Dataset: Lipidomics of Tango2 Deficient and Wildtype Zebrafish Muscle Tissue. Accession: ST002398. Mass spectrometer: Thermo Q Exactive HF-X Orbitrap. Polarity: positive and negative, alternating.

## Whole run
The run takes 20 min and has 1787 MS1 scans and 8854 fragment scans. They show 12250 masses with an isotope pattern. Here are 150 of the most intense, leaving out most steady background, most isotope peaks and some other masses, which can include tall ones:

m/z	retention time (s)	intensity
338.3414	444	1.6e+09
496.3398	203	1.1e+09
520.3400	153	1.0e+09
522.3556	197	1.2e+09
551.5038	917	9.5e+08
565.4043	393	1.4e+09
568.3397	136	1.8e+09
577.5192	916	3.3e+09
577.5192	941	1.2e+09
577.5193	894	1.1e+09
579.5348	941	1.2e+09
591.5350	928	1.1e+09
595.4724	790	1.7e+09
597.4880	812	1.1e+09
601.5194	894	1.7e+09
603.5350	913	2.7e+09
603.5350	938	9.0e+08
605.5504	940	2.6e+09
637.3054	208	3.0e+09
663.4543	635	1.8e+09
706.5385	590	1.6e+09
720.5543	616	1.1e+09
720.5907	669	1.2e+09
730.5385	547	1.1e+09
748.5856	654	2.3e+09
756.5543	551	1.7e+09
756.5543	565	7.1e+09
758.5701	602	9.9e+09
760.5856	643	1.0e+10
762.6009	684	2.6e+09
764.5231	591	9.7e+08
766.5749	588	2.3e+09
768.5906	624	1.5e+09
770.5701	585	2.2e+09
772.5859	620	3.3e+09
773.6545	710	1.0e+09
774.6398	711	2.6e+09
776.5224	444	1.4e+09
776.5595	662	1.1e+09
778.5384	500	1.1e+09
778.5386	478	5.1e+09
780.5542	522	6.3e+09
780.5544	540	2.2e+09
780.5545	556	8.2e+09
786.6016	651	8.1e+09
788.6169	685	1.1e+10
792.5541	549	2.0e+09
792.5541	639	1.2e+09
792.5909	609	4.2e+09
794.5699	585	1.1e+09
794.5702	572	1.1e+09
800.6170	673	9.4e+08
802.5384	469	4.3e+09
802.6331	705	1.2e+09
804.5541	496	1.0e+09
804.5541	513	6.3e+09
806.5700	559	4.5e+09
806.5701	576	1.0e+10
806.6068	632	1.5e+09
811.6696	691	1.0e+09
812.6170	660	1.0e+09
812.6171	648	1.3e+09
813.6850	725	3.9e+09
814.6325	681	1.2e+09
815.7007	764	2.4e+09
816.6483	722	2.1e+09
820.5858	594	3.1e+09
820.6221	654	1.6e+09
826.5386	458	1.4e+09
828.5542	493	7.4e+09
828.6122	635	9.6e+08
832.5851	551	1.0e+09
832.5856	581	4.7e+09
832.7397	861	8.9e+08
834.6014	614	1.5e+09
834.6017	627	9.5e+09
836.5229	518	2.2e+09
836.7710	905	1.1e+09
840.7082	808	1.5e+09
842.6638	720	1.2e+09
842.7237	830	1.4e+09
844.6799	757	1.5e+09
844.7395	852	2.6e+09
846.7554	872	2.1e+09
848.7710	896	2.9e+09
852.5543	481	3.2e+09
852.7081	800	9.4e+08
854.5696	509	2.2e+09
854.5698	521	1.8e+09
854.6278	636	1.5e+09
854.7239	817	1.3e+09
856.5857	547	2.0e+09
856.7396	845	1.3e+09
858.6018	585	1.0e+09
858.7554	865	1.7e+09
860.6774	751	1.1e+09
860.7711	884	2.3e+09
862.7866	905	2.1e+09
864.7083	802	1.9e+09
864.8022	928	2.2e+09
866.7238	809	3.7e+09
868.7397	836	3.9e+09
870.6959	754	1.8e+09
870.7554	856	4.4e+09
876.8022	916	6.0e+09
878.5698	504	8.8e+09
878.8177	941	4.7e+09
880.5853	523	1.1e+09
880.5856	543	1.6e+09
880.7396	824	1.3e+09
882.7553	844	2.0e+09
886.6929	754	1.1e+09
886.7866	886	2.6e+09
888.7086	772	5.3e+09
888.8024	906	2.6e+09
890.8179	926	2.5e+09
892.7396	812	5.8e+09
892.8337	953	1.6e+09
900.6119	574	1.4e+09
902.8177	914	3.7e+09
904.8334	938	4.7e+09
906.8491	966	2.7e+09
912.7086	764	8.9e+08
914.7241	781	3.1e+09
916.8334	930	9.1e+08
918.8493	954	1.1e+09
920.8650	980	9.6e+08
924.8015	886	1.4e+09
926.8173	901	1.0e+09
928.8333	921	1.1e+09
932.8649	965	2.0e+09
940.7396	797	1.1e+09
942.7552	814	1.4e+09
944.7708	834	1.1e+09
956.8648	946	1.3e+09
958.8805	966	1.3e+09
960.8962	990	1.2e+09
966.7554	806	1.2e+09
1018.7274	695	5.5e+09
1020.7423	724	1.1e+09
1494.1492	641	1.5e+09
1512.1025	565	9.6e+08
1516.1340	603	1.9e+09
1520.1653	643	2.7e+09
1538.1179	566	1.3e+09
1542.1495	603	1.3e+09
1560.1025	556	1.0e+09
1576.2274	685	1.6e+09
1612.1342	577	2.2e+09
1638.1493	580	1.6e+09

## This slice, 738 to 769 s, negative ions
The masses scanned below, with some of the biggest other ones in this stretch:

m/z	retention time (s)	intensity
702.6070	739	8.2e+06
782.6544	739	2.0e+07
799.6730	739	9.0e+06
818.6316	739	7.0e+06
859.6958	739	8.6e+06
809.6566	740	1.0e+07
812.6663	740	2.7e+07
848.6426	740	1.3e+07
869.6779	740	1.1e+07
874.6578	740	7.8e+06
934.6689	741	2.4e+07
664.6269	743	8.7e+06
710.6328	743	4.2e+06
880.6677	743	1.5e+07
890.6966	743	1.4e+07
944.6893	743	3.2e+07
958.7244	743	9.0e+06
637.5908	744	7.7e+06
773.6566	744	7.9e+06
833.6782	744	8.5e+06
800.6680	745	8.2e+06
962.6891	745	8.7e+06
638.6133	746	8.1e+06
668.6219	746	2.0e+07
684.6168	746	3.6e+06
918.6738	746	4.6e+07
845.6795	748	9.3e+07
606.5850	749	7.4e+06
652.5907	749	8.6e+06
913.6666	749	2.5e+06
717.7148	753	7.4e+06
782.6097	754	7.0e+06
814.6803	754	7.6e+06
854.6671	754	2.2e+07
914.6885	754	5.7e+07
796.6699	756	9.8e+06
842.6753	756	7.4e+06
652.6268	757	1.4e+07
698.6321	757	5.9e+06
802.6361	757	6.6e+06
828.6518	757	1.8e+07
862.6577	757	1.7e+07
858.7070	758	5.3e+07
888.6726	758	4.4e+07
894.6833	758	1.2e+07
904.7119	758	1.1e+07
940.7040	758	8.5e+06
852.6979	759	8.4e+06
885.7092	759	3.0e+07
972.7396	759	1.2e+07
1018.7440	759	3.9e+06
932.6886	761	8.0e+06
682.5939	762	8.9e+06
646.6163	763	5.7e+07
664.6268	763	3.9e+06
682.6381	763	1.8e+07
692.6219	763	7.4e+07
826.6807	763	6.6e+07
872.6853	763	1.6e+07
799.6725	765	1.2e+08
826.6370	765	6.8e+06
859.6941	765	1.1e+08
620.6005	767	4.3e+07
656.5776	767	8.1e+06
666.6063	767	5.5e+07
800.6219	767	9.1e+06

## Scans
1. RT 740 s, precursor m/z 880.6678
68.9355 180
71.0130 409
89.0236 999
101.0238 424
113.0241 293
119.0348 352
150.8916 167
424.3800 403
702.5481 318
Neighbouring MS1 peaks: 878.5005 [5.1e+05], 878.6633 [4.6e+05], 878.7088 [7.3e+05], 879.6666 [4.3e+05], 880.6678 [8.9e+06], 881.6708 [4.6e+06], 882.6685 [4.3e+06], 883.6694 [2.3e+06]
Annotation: Tentative composition C48H95ClNO10-. This ion alone may not settle the call.

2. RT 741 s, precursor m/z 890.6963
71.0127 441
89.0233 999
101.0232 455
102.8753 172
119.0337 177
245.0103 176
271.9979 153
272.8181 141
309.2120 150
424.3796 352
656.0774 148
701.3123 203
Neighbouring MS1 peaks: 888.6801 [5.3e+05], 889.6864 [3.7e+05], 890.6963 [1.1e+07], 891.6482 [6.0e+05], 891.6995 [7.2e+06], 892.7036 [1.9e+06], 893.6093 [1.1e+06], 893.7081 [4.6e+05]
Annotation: Tentative composition C49H96NO12-. This ion alone may not settle the call.

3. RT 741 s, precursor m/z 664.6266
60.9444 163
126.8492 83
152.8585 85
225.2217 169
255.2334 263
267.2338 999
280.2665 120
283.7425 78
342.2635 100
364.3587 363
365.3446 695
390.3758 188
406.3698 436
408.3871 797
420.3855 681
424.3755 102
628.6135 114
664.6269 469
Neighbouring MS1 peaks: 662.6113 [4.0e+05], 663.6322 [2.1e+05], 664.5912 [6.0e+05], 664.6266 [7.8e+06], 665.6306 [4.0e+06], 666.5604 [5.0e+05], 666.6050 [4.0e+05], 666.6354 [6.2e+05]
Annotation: Tentatively the lipid Cer 42:1;O3 (C42H83NO4, [M-H]-).
Peak assignments: 664.6269: precursor; 420.3855: C27H50NO2-; 408.3871: C26H50NO2-; 406.3698: C26H48NO2-; 390.3758: C26H48NO-; 365.3446: C24H45O2-; 280.2665: C18H34NO-; 267.2338: C17H31O2-; 255.2334: C16H31O2-

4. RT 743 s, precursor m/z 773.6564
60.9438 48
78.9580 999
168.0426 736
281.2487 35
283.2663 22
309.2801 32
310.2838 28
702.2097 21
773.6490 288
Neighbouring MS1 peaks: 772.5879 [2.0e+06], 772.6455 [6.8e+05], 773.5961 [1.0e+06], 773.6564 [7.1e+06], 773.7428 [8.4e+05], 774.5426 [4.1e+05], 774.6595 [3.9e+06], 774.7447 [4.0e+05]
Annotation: Tentative composition C44H90N2O6P-. This ion alone may not settle the call.

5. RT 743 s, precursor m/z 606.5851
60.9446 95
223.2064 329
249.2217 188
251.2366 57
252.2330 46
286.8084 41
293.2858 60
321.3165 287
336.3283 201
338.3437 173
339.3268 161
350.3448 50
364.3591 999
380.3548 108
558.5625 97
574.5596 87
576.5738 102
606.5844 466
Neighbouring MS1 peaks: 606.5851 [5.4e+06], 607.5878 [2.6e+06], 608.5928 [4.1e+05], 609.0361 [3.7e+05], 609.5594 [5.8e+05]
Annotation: Likely formula C39H77NO3 ([M-H]-, ion C39H76NO3-). Class: Sphingolipids.
Peak assignments: 606.5844: precursor; 576.5738: C38H74NO2- loss of CH2O; 574.5596: C38H72NO2- loss of CH4O; 558.5625: C38H72NO- loss of CH4O2; 380.3548: C24H46NO2-; 364.3591: C24H46NO-; 350.3448: C23H44NO-; 338.3437: C22H44NO-; 336.3283: C22H42NO-; 293.2858: C20H37O-

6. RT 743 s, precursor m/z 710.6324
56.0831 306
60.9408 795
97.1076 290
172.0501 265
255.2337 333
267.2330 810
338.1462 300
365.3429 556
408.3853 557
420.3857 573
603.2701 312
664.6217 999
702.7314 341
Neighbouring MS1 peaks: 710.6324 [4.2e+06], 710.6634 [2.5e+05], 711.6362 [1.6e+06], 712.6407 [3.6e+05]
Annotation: Appears at about the same time as scan 3, and together they fit one molecule, C42H83NO4, as [M-H]- there and [M+HCOO]- here. So this ion is probably C43H84NO6-.

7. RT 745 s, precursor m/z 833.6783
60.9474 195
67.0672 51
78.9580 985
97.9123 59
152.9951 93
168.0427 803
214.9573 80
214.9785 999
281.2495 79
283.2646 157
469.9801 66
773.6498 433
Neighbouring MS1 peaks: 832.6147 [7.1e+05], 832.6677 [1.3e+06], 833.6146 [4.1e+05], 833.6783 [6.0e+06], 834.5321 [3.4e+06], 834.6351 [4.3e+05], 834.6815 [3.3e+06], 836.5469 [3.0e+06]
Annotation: Ion formula C46H94N2O8P-; adduct and structure open.

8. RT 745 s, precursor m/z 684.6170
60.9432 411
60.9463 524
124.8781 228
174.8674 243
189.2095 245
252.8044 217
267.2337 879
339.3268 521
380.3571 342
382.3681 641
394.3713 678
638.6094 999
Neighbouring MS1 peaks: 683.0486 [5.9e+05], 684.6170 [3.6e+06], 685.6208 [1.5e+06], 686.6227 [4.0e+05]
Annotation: Ion formula C41H82NO6-; adduct and structure open. A better scan would help confirm this.

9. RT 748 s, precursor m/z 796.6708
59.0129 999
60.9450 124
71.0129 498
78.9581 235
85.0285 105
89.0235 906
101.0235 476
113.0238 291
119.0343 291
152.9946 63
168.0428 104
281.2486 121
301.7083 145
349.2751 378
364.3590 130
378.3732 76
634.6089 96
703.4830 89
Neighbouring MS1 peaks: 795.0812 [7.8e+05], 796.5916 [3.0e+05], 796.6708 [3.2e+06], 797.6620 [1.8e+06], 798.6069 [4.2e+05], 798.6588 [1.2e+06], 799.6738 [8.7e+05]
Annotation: Tentative composition C47H90NO8-. A better scan would help confirm this.

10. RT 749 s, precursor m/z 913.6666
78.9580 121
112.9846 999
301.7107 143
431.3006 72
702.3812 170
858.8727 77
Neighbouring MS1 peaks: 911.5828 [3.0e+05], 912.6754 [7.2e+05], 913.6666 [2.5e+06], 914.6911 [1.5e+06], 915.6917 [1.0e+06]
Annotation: Tentative composition C48H95N2NaO10P-. This ion alone may not settle the call.

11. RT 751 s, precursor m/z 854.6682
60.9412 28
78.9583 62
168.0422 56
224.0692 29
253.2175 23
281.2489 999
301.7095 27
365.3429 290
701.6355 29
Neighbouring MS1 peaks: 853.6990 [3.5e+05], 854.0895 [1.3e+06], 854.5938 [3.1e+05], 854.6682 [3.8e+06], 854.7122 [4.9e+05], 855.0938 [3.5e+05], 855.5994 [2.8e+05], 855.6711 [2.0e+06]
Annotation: Likely formula C49H94NO8P ([M-H]-, ion C49H93NO8P-).
Candidates for C49H94NO8P [M-H]-, with the chance of each: CCCCCCCCC=CCCCCCCCCCCCCCC(=O)OCC(COP(=O)(O)OCCN(C)C)OC(=O)CCCCCCCC=CCCCCCCCC: 8%; CCCCCCC=CCCCCCCCCCC(=O)OCC(COP(=O)(O)OCCN(C)C)OC(=O)CCCCCCCCCCCCCC=CCCCCCCCC: 7%; not listed: 85%
Peak assignments: 365.3429: C24H45O2-; 281.2489: C18H33O2-

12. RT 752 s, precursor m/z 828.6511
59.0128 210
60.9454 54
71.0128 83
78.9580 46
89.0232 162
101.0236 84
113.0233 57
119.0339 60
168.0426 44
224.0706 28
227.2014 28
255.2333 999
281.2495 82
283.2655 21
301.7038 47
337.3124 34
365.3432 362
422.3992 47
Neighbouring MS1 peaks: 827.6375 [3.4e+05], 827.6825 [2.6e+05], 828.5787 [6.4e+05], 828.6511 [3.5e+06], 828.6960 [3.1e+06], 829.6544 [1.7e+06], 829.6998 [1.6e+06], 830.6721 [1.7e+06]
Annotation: Probably PE 42:1, C47H92NO8P, as [M-H]-. A better scan would help confirm this. The spectrum may be mixed.
Peak assignments: 365.3432: C24H45O2-; 281.2495: C18H33O2-; 255.2333: C16H31O2-

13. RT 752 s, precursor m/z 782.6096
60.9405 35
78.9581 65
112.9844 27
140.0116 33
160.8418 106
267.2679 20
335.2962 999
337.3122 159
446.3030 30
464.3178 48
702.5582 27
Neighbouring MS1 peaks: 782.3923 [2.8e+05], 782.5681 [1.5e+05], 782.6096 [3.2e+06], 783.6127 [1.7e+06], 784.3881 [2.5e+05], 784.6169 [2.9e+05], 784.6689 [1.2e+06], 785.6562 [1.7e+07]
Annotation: Likely formula C45H86NO7P ([M-H]-, ion C45H85NO7P-). Class: Glycerophospholipids.
Peak assignments: 464.3178: C23H47NO6P-; 337.3122: C22H41O2-; 335.2962: C22H39O2-

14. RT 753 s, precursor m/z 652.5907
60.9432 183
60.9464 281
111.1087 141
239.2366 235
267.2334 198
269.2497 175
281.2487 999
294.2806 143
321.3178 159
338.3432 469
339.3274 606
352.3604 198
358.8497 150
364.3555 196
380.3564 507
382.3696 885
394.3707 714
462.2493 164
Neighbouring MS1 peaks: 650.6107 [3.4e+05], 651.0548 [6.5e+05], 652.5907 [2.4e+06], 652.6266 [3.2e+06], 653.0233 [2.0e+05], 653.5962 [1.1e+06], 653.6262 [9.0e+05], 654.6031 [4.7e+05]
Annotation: Elutes with scan 5, and together they fit one molecule, C39H77NO3, as [M-H]- there and [M+HCOO]- here. So this ion is probably C40H78NO5-.
Peak assignments: 394.3707: C25H48NO2-; 382.3696: C24H48NO2-; 380.3564: C24H46NO2-; 352.3604: C23H46NO-; 339.3274: C22H43O2-; 338.3432: C22H44NO-; 321.3178: C22H41O-; 294.2806: C19H36NO-; 269.2497: C17H33O2-; 267.2334: C17H31O2-

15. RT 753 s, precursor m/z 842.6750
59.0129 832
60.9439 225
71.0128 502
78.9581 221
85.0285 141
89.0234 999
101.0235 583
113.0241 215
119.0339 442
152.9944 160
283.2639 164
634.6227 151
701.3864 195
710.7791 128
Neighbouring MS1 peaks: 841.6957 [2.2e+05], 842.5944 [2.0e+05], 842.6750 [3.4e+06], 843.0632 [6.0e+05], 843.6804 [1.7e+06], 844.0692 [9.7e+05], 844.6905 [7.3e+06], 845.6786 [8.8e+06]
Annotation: Tentative composition C48H92NO10-. A better scan would help confirm this.

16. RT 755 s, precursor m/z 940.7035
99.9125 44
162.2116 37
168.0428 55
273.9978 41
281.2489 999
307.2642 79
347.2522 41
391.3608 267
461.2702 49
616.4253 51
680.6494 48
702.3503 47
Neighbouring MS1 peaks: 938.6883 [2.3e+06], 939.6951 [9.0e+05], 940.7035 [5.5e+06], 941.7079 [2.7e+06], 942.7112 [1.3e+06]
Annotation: Likely formula C52H98NO8P ([M+HCOO]-, ion C53H99NO10P-).
Peak assignments: 391.3608: C26H47O2-; 281.2489: C18H33O2-; 273.9978: C5H9NO10P-

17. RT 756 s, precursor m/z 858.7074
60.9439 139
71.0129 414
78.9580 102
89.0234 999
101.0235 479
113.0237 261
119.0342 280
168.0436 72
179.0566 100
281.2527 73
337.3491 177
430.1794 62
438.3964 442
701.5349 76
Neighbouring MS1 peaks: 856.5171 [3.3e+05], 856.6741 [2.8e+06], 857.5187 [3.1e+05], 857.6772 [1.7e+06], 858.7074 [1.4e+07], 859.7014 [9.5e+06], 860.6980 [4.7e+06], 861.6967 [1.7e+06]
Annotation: Tentative composition C49H96NO10-.

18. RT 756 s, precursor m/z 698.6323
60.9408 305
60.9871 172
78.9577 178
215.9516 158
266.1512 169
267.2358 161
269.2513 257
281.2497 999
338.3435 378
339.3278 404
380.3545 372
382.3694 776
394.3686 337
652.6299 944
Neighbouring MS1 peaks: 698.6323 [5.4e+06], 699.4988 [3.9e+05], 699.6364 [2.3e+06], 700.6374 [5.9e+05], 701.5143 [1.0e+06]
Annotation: Ion formula C42H84NO6-; adduct and structure open. Class: Sphingolipids.
Peak assignments: 652.6299: C41H82NO4- loss of CH2O2; 382.3694: C24H48NO2-; 380.3545: C24H46NO2-; 339.3278: C22H43O2-; 338.3435: C22H44NO-; 281.2497: C18H33O2-

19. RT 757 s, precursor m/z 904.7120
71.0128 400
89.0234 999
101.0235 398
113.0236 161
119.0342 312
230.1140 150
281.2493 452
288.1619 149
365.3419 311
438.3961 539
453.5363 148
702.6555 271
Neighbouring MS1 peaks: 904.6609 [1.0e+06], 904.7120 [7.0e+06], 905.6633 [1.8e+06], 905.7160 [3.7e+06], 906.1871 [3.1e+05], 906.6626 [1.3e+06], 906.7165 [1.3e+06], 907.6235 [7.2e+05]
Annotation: Elutes with scan 17, and the two masses fit one molecule, C49H97NO10, as [M-H]- there and [M+HCOO]- here. That would make the ion C50H98NO12-.

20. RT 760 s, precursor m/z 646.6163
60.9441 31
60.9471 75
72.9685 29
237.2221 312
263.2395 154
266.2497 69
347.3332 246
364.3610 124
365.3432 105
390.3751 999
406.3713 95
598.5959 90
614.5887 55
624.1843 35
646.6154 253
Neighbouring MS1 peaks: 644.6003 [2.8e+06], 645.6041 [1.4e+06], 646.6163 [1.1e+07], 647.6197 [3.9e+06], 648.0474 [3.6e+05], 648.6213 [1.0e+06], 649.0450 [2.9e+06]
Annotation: Ion formula C42H80NO3-; adduct and structure open. Class: Sphingolipids.
Peak assignments: 646.6154: precursor; 614.5887: C41H76NO2- loss of CH4O; 598.5959: C41H76NO- loss of CH4O2; 406.3713: C26H48NO2-; 390.3751: C26H48NO-; 365.3432: C24H45O2-; 364.3610: C24H46NO-; 347.3332: C24H43O-; 266.2497: C17H32NO-; 263.2395: C18H31O-

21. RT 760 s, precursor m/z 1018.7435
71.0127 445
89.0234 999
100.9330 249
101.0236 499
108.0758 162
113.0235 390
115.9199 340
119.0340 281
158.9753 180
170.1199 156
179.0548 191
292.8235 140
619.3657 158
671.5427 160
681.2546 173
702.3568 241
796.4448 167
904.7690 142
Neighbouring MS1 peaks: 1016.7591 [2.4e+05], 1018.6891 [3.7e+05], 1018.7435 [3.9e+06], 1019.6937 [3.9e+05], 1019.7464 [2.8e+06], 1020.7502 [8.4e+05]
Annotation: Tentative composition C55H104NO15-.

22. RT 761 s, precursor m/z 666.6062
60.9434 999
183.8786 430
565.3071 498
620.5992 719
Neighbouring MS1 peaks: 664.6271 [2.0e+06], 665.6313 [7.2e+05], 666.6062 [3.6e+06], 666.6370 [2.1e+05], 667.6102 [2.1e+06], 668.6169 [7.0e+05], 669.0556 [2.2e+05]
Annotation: Tentative composition C41H80NO5-. Some main peaks are unassigned, so the spectrum may be mixed.

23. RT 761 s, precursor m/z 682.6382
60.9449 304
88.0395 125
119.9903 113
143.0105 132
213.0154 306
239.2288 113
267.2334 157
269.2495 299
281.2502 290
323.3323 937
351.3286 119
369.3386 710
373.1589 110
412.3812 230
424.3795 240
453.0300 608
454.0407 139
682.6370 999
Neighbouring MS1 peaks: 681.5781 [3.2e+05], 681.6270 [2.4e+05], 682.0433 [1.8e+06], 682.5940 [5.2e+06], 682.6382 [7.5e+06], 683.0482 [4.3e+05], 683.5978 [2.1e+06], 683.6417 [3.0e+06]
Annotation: Likely formula C42H85NO5 ([M-H]-, ion C42H84NO5-). Class: Sphingolipids. A better scan would help confirm this.
Peak assignments: 682.6370: precursor; 412.3812: C25H50NO3-; 369.3386: C23H45O3-; 351.3286: C23H43O2-; 323.3323: C22H43O-; 281.2502: C18H33O2-; 269.2495: C17H33O2-; 267.2334: C17H31O2-

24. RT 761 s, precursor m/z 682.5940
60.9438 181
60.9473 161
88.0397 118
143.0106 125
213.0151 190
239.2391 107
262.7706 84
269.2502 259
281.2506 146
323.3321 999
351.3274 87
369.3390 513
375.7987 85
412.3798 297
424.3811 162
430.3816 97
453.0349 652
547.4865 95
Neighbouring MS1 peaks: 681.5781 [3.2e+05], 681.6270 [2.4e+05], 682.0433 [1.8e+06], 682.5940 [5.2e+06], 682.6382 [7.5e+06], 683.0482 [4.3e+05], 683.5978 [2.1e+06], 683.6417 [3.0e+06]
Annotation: Elutes with scan 20, and the two masses fit one molecule, C42H81NO3, as [M-H]- there and [M+Cl]- here. That would make the ion C42H81ClNO3-.

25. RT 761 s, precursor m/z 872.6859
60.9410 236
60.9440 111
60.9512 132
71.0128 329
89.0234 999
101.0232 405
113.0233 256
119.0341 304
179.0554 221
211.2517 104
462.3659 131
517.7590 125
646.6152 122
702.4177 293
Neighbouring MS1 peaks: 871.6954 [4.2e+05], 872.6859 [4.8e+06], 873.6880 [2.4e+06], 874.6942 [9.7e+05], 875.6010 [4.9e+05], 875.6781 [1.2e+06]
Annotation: Tentative composition C49H94NO11-. A better scan would help confirm this.

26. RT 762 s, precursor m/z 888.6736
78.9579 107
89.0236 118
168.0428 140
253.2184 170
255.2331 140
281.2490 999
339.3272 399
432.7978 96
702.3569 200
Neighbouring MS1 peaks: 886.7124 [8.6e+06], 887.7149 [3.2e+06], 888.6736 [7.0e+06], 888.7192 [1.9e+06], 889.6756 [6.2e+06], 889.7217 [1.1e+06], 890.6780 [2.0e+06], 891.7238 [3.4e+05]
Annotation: Tentatively the lipid PE 42:1 (C47H92NO8P, [M+CH3COO]-). This ion alone may not settle the call.
Peak assignments: 339.3272: C22H43O2-; 281.2490: C18H33O2-; 255.2331: C16H31O2-; 253.2184: C16H29O2-; 168.0428: C8H8O4-•

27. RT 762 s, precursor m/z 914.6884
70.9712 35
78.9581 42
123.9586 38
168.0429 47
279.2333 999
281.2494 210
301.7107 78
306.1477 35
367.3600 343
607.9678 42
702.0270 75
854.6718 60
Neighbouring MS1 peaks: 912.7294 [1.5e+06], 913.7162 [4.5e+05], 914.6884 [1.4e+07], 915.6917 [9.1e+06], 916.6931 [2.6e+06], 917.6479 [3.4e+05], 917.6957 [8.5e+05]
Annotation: PC 18:2_24:0, C50H96NO8P, [M+HCOO]-; phosphatidylcholine by its class-specific fragments.
Peak assignments: 367.3600: C24H47O2-; 281.2494: C18H33O2-; 279.2333: C18H31O2-

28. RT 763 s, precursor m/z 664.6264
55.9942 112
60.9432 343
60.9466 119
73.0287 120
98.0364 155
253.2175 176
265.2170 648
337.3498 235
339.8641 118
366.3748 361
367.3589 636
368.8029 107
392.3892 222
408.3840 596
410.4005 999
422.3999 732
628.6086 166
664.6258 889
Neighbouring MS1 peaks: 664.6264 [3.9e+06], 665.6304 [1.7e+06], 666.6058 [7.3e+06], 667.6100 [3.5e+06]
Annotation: Losses from the precursor: 2 H2O to 628.6086. Low-mass fragments fit 98.0364 C3H4N3O-. Formula: undetermined. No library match.

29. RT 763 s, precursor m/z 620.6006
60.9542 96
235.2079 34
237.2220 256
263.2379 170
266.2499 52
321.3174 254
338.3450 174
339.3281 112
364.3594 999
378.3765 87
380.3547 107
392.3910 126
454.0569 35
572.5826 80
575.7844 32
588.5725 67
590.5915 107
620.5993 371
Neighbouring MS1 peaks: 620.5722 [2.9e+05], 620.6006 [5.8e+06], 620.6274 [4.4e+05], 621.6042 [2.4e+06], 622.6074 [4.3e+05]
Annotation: Appears at about the same time as scan 22, and the two masses fit one molecule, C40H79NO3, as [M+HCOO]- there and [M-H]- here. [M-H]- of C40H79NO3. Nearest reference: Cer 40:1;O2; the fit is partial.
Peak assignments: 620.5993: precursor; 392.3910: C26H50NO-; 380.3547: C24H46NO2-; 364.3594: C24H46NO-; 339.3281: C22H43O2-; 321.3174: C22H41O-; 235.2079: C16H27O-

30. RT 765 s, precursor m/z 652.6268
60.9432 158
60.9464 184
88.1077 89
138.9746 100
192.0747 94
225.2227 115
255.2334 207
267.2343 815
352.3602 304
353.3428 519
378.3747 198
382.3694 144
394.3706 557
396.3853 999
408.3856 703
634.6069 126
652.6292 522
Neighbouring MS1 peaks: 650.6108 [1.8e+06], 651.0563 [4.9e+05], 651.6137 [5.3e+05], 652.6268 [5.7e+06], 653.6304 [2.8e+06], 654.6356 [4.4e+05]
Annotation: Tentatively the lipid Cer 41:0;O3 (C41H83NO4, [M-H]-).
Peak assignments: 652.6292: precursor; 408.3856: C26H50NO2-; 396.3853: C25H50NO2-; 394.3706: C25H48NO2-; 382.3694: C24H48NO2-; 378.3747: C25H48NO-; 353.3428: C23H45O2-; 352.3602: C23H46NO-; 267.2343: C17H31O2-; 255.2334: C16H31O2-; 225.2227: C15H29O-

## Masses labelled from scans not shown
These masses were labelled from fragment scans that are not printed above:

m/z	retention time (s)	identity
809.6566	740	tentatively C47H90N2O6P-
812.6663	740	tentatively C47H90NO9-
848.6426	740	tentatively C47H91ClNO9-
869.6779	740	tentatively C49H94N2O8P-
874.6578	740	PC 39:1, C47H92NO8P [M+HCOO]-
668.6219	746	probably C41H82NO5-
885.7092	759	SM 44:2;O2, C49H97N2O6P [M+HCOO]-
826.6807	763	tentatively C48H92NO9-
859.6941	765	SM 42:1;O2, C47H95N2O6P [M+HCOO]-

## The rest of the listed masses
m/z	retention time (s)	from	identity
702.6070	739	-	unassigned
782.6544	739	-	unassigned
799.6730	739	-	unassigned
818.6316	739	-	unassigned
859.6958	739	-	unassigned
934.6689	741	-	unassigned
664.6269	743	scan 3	tentatively Cer 42:1;O3, C42H83NO4 [M-H]-
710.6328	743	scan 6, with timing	probably [M+HCOO]- of the molecule that gives 664.6269 (tentatively Cer 42:1;O3)
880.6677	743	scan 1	tentatively C48H95ClNO10-
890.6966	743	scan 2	tentatively C49H96NO12-
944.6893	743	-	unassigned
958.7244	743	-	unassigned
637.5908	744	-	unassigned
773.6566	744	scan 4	tentatively C44H90N2O6P-
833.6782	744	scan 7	probably C46H94N2O8P-
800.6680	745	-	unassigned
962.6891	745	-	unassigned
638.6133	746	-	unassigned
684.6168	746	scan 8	probably C41H82NO6-
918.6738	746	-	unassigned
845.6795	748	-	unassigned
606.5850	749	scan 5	probably C39H77NO3 [M-H]-
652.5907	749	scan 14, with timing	probably [M+HCOO]- of the molecule that gives 606.5850 (C39H77NO3)
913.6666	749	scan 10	tentatively C48H95N2NaO10P-
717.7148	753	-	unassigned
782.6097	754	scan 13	probably C45H86NO7P [M-H]-
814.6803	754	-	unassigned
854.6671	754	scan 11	probably C49H94NO8P [M-H]-
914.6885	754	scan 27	PC 18:2_24:0, C50H96NO8P [M+HCOO]-
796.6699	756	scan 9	tentatively C47H90NO8-
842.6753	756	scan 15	tentatively C48H92NO10-
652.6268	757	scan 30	tentatively Cer 41:0;O3, C41H83NO4 [M-H]-
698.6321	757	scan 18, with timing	probably [M+HCOO]- of the molecule that gives 652.6268 (tentatively Cer 41:0;O3)
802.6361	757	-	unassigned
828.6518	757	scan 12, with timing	probably [M-H]- of the molecule that gives 888.6726 (tentatively PE 42:1)
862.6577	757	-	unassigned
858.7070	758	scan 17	tentatively C49H96NO10-, which with 904.7119 and 894.6833 fits [M-H]- of C49H97NO10
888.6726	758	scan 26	tentatively PE 42:1, C47H92NO8P [M+CH3COO]-
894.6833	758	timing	probably [M+Cl]- of the molecule that gives 858.7070 (tentatively C49H97NO10)
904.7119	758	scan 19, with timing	probably [M+HCOO]- of the molecule that gives 858.7070 (tentatively C49H97NO10)
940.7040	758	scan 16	probably C52H98NO8P [M+HCOO]-
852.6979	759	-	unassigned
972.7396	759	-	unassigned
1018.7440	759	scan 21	tentatively C55H104NO15-
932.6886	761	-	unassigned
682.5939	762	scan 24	probably C42H81ClNO3- (the spectrum may be mixed), which with 646.6163 and 692.6219 fits [M+Cl]- of C42H81NO3
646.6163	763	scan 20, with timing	probably [M-H]- of the molecule that gives 682.5939 (C42H81NO3)
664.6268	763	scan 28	unassigned
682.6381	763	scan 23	probably C42H85NO5 [M-H]-
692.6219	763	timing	probably [M+HCOO]- of the molecule that gives 682.5939 (C42H81NO3)
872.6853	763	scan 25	tentatively C49H94NO11-
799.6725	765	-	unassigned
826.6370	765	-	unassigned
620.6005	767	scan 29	tentatively Cer 40:1;O2 or an isomer, C40H79NO3 [M-H]-
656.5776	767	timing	probably [M+Cl]- of the molecule that gives 620.6005 (tentatively Cer 40:1;O2 or an isomer)
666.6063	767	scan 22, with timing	probably [M+HCOO]- of the molecule that gives 620.6005 (tentatively Cer 40:1;O2 or an isomer)
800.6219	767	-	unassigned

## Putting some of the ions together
- At 743 s, 2 masses probably come from one molecule, tentatively Cer 42:1;O3 (C42H83NO4): 664.6269 [M-H]- and 710.6328 [M+HCOO]-.
- At 749 s, 2 masses probably come from one molecule, C39H77NO3: 606.5850 [M-H]- and 652.5907 [M+HCOO]-.
- At 757 s, 2 masses probably come from one molecule, tentatively Cer 41:0;O3 (C41H83NO4): 652.6268 [M-H]- and 698.6321 [M+HCOO]-.
- At 758 s, 2 masses probably come from one molecule, tentatively PE 42:1 (C47H92NO8P): 888.6726 [M+CH3COO]- and 828.6518 [M-H]-.
- At 758 s, 3 masses probably come from one molecule, C49H97NO10: 858.7070 [M-H]-, 904.7119 [M+HCOO]- and 894.6833 [M+Cl]-.
- At 762 s, 3 masses probably come from one molecule, C42H81NO3: 682.5939 [M+Cl]-, 646.6163 [M-H]- and 692.6219 [M+HCOO]-.
- At 767 s, 3 masses probably come from one molecule, tentatively Cer 40:1;O2 or an isomer (C40H79NO3): 620.6005 [M-H]-, 666.6063 [M+HCOO]- and 656.5776 [M+Cl]-.